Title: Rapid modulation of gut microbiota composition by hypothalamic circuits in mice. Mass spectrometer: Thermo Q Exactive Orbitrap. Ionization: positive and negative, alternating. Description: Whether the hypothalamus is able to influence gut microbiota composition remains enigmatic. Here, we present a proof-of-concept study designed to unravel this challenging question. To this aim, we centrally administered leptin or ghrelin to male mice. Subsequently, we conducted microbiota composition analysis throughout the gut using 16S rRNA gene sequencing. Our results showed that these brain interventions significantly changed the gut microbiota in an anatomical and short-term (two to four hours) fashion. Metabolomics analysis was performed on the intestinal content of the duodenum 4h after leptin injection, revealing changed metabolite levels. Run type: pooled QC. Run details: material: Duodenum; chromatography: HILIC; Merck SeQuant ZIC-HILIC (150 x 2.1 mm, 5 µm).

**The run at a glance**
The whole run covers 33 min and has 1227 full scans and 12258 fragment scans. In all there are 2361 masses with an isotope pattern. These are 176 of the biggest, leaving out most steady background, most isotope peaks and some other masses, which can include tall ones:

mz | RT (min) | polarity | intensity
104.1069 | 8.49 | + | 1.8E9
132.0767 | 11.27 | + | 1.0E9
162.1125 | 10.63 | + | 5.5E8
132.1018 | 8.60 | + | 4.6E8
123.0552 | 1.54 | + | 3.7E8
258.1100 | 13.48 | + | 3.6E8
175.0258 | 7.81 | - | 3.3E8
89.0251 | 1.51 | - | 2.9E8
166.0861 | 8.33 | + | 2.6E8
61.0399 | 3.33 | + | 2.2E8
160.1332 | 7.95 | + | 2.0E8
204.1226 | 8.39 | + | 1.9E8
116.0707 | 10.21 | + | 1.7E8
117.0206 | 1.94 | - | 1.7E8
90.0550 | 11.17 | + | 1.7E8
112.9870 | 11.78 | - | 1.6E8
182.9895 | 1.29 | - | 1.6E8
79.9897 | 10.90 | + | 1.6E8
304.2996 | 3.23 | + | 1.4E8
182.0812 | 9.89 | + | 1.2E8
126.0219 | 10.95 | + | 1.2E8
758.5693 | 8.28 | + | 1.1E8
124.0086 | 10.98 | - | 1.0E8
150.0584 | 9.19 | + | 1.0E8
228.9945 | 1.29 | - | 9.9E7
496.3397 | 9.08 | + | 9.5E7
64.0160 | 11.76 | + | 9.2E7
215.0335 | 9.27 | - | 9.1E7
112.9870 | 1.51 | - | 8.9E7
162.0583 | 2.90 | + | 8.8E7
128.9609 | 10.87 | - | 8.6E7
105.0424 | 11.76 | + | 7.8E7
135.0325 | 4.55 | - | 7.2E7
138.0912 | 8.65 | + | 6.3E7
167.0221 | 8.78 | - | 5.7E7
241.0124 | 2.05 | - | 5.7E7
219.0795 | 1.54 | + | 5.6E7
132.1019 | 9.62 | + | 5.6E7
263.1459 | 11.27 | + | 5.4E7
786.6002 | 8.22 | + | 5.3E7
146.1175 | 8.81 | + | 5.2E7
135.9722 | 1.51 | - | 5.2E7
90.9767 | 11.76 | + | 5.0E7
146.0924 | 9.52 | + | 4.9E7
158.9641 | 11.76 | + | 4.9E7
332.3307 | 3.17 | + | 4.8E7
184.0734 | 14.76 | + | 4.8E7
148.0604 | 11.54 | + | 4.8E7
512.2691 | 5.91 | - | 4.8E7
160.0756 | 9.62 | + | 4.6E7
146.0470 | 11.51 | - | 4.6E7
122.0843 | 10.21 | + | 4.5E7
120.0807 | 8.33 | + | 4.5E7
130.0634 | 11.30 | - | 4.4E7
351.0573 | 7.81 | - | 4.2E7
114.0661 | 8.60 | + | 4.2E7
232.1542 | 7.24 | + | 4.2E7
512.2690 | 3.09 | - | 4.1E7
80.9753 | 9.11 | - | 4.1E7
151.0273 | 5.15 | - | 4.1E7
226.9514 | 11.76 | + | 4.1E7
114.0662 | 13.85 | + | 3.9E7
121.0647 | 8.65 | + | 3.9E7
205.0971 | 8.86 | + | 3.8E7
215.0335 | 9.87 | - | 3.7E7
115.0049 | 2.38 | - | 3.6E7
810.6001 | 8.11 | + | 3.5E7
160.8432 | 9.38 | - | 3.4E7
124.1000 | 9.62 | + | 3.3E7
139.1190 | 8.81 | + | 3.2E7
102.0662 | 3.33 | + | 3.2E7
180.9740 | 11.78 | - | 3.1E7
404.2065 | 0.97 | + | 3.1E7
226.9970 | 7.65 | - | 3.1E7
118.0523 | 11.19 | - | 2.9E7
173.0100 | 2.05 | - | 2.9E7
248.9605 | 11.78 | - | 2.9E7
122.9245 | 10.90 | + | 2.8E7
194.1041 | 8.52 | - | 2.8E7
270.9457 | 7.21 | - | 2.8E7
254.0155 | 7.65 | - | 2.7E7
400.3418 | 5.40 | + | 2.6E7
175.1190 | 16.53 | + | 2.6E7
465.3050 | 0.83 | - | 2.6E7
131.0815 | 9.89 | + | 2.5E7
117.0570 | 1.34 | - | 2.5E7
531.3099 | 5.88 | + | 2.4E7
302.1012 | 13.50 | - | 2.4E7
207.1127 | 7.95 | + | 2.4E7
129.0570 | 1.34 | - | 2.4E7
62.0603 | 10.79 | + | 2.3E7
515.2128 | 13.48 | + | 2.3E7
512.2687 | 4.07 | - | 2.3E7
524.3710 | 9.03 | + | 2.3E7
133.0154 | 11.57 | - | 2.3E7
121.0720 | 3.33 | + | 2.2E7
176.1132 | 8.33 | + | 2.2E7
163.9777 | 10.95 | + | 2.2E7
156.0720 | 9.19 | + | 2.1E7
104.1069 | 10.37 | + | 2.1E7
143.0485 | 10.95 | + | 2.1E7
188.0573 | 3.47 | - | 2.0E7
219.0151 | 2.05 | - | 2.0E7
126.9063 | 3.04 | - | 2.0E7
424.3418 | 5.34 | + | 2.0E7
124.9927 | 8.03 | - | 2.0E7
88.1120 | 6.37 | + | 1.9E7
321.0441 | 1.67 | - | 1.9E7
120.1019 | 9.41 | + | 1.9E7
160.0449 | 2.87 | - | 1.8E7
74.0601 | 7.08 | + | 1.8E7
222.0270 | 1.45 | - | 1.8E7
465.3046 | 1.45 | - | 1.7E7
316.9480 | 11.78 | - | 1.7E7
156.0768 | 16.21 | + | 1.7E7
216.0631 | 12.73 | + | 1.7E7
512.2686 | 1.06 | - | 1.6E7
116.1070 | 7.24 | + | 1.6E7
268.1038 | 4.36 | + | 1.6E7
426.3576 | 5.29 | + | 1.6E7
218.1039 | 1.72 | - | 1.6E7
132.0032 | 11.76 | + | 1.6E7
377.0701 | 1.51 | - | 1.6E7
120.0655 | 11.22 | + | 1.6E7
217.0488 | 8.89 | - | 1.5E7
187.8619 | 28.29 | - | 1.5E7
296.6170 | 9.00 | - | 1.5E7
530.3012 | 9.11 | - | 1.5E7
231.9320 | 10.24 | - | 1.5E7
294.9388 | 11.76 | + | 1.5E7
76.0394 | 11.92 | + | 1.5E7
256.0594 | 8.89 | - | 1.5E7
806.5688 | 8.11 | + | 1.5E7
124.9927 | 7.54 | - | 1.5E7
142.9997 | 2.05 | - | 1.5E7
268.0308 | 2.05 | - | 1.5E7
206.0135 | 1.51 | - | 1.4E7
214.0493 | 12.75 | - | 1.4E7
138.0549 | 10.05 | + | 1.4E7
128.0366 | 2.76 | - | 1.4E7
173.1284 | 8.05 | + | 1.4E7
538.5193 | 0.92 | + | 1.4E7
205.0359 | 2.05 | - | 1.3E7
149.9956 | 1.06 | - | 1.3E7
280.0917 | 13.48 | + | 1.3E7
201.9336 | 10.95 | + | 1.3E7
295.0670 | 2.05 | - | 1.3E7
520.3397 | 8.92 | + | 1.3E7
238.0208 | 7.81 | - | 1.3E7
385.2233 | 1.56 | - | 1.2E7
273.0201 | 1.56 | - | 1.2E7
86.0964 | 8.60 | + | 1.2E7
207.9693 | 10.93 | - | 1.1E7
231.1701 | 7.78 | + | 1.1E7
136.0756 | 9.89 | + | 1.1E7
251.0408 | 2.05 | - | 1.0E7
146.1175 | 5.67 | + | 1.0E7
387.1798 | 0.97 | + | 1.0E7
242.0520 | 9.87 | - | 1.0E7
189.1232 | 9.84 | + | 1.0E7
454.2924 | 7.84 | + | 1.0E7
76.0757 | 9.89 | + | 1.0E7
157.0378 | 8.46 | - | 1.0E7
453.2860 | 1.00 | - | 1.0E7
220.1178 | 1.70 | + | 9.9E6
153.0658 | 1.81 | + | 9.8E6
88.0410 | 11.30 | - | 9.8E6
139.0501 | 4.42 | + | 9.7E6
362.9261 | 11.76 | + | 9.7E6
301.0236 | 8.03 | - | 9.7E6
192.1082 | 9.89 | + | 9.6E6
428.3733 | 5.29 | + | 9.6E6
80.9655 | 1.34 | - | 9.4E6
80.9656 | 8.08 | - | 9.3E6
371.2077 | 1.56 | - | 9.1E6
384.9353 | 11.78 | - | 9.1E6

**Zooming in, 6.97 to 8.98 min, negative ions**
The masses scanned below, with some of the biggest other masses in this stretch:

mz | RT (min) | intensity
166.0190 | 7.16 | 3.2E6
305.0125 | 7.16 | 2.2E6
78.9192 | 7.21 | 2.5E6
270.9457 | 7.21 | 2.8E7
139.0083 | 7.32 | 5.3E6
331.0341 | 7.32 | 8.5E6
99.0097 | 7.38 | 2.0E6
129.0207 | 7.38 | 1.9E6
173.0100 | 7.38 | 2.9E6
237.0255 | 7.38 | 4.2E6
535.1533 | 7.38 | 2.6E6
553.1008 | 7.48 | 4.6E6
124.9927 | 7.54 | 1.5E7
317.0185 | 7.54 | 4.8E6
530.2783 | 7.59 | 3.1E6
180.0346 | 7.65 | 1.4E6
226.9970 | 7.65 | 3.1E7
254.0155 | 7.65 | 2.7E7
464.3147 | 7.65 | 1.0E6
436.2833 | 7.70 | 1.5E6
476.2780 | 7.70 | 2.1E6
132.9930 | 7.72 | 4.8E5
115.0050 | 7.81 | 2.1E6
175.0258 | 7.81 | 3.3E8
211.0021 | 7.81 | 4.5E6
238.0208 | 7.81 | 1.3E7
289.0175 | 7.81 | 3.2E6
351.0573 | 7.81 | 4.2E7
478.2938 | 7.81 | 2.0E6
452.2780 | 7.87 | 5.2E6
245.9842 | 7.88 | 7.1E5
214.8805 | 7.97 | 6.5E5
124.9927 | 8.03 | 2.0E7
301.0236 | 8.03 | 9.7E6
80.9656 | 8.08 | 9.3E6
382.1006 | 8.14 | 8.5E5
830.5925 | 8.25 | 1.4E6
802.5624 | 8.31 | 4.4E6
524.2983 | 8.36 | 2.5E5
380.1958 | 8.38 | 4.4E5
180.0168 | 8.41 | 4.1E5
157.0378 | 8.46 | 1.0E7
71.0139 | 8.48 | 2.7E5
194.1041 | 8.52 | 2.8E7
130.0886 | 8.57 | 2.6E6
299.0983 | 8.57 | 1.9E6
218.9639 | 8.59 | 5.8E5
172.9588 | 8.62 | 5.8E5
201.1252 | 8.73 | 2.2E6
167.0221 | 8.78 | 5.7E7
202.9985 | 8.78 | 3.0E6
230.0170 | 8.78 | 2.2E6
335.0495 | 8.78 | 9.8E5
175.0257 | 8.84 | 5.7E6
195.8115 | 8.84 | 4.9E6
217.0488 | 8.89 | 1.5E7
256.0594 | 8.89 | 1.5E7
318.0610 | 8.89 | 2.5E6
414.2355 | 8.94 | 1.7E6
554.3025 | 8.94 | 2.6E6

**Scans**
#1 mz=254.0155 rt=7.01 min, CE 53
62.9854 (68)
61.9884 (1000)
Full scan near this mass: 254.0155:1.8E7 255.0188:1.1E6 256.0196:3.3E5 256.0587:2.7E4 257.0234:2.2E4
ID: Ranked ion formulas (unconfirmed): C7H12NO5S2- 0.11.

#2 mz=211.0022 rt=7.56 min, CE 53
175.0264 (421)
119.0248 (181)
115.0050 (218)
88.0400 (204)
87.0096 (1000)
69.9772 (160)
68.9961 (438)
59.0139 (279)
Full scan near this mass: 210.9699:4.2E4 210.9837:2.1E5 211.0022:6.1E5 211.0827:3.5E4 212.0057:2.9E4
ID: Precursor loses HCl to 175.0264. Low-mass fragments fit 59.0139 C2H3O2-.

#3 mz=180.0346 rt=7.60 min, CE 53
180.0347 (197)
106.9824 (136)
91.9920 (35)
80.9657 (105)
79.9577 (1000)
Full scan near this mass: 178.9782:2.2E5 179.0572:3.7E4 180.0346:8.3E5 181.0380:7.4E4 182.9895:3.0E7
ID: Ion C5H10NO4S-, likely [M-H]- of C5H11NO4S; structure open. Estimated probability 0.91.
Chance of each structure for C5H11NO4S [M-H]-:
Acamprosate, CC(=O)NCCCS(=O)(=O)O 18%
2-(propanoylamino)ethanesulfonic acid, CCC(=O)NCCS(=O)(=O)O 10%
2-(2-oxopropylamino)ethanesulfonic acid, CC(=O)CNCCS(=O)(=O)O 5%
not listed 67%
Peak assignments:
80.9657: HO3S- (loss of C5H9NO)
180.0347: C5H10NO4S- precursor

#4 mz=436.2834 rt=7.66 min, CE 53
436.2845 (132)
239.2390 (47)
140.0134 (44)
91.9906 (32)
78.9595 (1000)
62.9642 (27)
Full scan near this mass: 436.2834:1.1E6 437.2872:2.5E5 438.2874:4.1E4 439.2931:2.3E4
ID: Ion C21H43NO6P-, likely [M-H]- of C21H44NO6P; structure open. Estimated probability 1.00.
Peak assignments:
78.9595: O3P-
239.2390: C16H31O-
436.2845: C21H43NO6P- precursor

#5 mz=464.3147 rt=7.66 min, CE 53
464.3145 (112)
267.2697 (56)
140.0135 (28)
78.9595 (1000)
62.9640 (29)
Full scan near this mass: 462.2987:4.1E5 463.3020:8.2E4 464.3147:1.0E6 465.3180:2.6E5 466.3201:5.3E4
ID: Ion C23H47NO6P-, likely [M-H]- of C23H48NO6P; structure open. Estimated probability 0.99.
Peak assignments:
78.9595: O3P-
267.2697: C18H35O-
464.3145: C23H47NO6P- precursor

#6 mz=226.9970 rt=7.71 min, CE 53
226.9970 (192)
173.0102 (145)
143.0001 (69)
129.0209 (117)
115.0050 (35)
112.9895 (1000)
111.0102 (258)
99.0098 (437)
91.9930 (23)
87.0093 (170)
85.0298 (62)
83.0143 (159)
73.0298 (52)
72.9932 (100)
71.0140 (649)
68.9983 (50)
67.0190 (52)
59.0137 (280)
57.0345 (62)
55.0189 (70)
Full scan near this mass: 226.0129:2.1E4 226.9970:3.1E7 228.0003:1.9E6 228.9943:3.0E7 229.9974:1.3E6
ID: Precursor loses H3PO4 to 129.0209. Low-mass fragments fit 87.0093 C3H3O3-, 85.0298 C4H5O2-, 83.0143 C4H3O2-, 73.0298 C3H5O2-, 72.9932 C2HO3-, 71.0140 C3H3O2-, 67.0190 C4H3O-, 59.0137 C2H3O2-, 57.0345 C3H5O-, 55.0189 C3H3O-.

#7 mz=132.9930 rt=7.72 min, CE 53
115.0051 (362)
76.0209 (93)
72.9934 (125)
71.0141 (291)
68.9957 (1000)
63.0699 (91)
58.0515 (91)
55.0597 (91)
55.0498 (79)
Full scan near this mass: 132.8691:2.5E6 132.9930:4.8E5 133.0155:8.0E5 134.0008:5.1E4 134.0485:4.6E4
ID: Low-mass fragments fit 71.0141 C3H3O2-. The spectrum may be mixed.

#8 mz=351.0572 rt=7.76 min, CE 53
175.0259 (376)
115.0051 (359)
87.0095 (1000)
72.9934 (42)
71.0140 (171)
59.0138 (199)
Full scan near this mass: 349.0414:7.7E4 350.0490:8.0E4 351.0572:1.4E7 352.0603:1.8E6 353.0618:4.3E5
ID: The ion is C12H15O12-. Estimated probability 1.00. Likely class: Dihydrofurans.
Peak assignments:
59.0138: C2H3O2-
71.0140: C3H3O2-
72.9934: C2HO3-
87.0095: C3H3O3-
175.0259: C6H7O6-

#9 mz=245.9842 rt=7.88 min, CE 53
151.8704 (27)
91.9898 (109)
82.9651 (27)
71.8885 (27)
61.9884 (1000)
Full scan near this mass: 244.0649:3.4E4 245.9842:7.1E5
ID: Ranked ion formulas (unconfirmed): C4H9NO7PS- 0.13.

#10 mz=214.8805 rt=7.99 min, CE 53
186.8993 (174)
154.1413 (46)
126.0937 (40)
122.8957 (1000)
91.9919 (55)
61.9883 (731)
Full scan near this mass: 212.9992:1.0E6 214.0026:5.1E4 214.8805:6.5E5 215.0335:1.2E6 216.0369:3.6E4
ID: Reads as inorganic or metal-containing ion. A better scan would help confirm this. Estimated probability 0.78. The spectrum may be mixed.

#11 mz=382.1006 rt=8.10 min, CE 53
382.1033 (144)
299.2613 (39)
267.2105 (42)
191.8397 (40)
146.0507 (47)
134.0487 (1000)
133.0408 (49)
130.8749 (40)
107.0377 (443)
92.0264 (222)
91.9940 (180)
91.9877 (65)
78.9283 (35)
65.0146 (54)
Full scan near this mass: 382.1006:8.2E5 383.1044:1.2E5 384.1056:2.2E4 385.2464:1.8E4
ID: The ion is C14H16N5O8-. Estimated probability 1.00. Likely class: Purine nucleosides.
Chance of each structure for C14H17N5O8 [M-H]-:
S-N6-succinyladenosine, O=C(O)CC(Nc1ncnc2c1ncn2C1OC(CO)C(O)C1O)C(=O)O 37%
not listed 63%
Peak assignments:
65.0146: C3HN2-
92.0264: C4H2N3-
107.0377: C6H5NO-•
133.0408: C7H5N2O-
134.0487: C7H6N2O-•
382.1033: C14H16N5O8- precursor

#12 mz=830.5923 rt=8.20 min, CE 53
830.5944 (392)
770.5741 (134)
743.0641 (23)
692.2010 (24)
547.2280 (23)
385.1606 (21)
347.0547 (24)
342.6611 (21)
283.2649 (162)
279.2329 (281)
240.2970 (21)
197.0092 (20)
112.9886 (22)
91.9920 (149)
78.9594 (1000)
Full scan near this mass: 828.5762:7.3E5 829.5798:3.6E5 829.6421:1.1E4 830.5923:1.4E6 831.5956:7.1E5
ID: The fragments point to phosphatidylcholine: PC 18:0_18:2, C44H84NO8P, [M+HCOO]-. Double-bond positions are not determined.
Peak assignments:
78.9594: O3P-
279.2329: C18H31O2-
283.2649: C18H35O2-
830.5944: C45H85NO10P- precursor

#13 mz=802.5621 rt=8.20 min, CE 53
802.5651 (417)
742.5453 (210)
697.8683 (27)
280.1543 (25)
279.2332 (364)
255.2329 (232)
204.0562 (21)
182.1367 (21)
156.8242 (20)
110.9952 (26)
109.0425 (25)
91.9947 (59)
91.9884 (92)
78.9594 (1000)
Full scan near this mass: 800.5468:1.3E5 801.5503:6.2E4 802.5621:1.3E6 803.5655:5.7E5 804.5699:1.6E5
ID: Ion C43H81NO10P-, likely [M+HCOO]- of C42H80NO8P; structure open. Estimated probability 0.87. Likely class: Glycerophospholipids.
Peak assignments:
78.9594: O3P-
255.2329: C16H31O2-
279.2332: C18H31O2-
802.5651: C43H81NO10P- precursor

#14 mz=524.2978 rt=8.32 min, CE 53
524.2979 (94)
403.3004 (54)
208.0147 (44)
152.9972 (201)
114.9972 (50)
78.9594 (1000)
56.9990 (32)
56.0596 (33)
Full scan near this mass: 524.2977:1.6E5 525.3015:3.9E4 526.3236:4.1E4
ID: Tentative composition C24H47NO9P-. A better scan would help confirm this. Estimated probability 0.76.
Peak assignments:
78.9594: O3P-
524.2979: C24H47NO9P- precursor

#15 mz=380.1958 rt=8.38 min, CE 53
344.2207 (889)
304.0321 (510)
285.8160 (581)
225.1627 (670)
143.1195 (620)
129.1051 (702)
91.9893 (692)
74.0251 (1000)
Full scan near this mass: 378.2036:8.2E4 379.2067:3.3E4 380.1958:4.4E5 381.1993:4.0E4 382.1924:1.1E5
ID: Tentative composition C16H31ClN3O5-.

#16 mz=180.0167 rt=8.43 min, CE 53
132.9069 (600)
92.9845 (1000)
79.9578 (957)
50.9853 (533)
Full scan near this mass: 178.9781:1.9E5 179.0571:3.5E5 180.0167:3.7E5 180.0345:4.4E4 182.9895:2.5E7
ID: Reads as inorganic or metal-containing ion. Estimated probability 0.65.

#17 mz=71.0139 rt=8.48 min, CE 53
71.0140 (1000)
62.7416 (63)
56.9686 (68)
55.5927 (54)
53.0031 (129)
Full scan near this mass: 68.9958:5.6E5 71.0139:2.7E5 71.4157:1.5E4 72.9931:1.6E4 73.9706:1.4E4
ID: The ion is C3H3O2-. A better scan would help confirm this.

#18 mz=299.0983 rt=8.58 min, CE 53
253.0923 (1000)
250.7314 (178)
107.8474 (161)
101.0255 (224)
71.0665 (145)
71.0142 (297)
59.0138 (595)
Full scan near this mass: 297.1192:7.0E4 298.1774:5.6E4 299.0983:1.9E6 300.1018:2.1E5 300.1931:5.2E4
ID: The ion is C10H19O10-. Estimated probability 1.00.
Peak assignments:
59.0138: C2H3O2-
71.0142: C3H3O2-
253.0923: C9H17O8- (loss of CH2O2)

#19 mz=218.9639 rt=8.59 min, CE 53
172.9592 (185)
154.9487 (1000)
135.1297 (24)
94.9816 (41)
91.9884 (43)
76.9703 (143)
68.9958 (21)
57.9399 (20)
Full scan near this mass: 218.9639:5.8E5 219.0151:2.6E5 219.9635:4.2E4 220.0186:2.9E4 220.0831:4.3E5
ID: Tentative composition C3H7O7S2-. Estimated probability 0.79.
Peak assignments:
76.9703: CHO2S-
94.9816: CH3O3S-
154.9487: C2H3O4S2- (loss of CH2O2 + H2O)
172.9592: C2H5O5S2- (loss of CH2O2)

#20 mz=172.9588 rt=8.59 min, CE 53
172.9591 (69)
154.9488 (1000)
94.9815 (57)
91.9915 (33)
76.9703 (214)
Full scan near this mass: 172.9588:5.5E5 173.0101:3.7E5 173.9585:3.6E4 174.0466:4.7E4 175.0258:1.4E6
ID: Tentative composition C2H5O5S2-. This ion alone may not settle the call. Estimated probability 0.55.
Peak assignments:
76.9703: CHO2S- (loss of CH4O3S)
94.9815: CH3O3S- (loss of CH2O2S)
154.9488: C2H3O4S2- (loss of H2O)
172.9591: C2H5O5S2- precursor

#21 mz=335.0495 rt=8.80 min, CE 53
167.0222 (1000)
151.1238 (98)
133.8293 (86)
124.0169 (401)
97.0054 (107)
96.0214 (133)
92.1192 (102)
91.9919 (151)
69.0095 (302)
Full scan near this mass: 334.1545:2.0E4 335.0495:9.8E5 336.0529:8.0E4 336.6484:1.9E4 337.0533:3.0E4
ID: The ion is C10H7N8O6-. Estimated probability 0.95.
Peak assignments:
69.0095: C2HN2O-
97.0054: C3HN2O2-
167.0222: C5H3N4O3-

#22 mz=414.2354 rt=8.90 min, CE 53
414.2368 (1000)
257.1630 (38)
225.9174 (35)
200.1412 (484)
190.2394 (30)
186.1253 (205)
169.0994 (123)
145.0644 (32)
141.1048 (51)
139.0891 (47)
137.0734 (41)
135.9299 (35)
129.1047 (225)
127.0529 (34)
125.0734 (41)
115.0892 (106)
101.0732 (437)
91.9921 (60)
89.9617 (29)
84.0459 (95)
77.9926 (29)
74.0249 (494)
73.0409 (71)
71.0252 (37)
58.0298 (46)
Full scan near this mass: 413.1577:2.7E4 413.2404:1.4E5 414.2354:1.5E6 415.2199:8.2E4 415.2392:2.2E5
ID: Ion C18H32N5O6-, likely [M-H]- of C18H33N5O6; structure open. Estimated probability 0.95. Likely class: Polypeptides.
Chance of each structure for C18H33N5O6 [M-H]-:
CCC(C)C(N)C(=O)NCC(=O)NC(C(=O)NC(C)C(=O)NCC(=O)O)C(C)C 15%
CC(NC(=O)C(N)C(C)C)C(=O)NC(C(=O)NC(C)C(=O)NCC(=O)O)C(C)C 7%
CC(C)CC(N)C(=O)NCC(=O)NC(C(=O)NC(C)C(=O)NCC(=O)O)C(C)C (in silico) 3%
not listed 75%
Peak assignments:
58.0298: C2H4NO-
71.0252: C2H3N2O-
73.0409: C2H5N2O-
74.0249: C2H4NO2-
84.0459: C4H6NO-
169.0994: C8H13N2O2-
186.1253: C8H16N3O2-
200.1412: C9H18N3O2-
257.1630: C11H21N4O3-
414.2368: C18H32N5O6- precursor

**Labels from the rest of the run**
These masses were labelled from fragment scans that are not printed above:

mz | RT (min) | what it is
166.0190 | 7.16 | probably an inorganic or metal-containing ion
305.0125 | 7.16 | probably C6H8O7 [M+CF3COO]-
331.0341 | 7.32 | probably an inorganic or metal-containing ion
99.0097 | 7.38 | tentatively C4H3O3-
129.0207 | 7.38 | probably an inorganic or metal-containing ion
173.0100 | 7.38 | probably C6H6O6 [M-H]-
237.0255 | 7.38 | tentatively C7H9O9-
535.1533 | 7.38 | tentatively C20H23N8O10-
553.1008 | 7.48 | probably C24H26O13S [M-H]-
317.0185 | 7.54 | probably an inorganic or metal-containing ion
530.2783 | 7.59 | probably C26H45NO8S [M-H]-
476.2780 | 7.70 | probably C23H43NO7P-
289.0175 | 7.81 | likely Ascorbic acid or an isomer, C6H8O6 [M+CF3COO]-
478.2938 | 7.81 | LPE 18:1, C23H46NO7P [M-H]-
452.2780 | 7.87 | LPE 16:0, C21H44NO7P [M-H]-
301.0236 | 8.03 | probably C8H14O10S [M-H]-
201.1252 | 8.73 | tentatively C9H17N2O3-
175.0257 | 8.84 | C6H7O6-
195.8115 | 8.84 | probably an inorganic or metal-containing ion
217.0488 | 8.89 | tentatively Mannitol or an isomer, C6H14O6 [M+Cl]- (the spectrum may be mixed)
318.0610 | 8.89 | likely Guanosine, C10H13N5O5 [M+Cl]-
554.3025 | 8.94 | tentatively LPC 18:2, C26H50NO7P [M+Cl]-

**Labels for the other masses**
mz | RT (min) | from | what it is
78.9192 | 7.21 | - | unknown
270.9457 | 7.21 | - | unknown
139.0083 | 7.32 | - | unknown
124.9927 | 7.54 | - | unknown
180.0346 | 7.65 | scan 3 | probably C5H11NO4S [M-H]-
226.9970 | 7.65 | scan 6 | unknown
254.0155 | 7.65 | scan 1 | unknown
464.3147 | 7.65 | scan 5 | probably C23H48NO6P [M-H]-
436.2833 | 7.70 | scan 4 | probably C21H44NO6P [M-H]-
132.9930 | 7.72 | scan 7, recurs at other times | unknown (perhaps background, or a peak's tail)
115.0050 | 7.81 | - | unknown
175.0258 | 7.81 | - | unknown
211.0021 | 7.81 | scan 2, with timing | probably [M+Cl]- of the molecule that gives 289.0175 (likely Ascorbic acid or an isomer)
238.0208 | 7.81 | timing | probably [M+NO3]- of the molecule that gives 289.0175 (likely Ascorbic acid or an isomer)
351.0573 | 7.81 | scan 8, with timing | probably [2M-H]- of the molecule that gives 289.0175 (likely Ascorbic acid or an isomer)
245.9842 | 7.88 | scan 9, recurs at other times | unknown (perhaps background, or a peak's tail)
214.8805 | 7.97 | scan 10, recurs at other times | probably an inorganic or metal-containing ion (perhaps background, or a peak's tail)
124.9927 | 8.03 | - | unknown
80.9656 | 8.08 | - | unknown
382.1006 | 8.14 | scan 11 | C14H16N5O8-
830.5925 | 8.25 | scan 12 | PC 18:0_18:2, C44H84NO8P [M+HCOO]-
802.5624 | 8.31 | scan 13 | probably C42H80NO8P [M+HCOO]-
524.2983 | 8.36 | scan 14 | tentatively C24H47NO9P-
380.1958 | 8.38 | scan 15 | tentatively C16H31ClN3O5-
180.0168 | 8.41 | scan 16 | probably an inorganic or metal-containing ion
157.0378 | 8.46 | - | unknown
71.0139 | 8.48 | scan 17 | probably C3H3O2-
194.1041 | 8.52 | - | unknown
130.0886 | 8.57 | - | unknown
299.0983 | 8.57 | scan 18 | C10H19O10-
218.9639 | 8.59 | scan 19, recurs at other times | tentatively C3H7O7S2- (perhaps background, or a peak's tail)
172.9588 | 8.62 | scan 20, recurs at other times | tentatively C2H5O5S2- (perhaps background, or a peak's tail)
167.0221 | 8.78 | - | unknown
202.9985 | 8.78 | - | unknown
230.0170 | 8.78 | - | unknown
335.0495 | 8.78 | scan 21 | C10H7N8O6-
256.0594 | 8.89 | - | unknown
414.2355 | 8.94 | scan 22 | probably C18H33N5O6 [M-H]-

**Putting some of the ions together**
- At 7.81 min, 4 masses probably come from one molecule, likely Ascorbic acid or an isomer (C6H8O6): 289.0175 [M+CF3COO]-, 211.0021 [M+Cl]-, 238.0208 [M+NO3]- and 351.0573 [2M-H]-.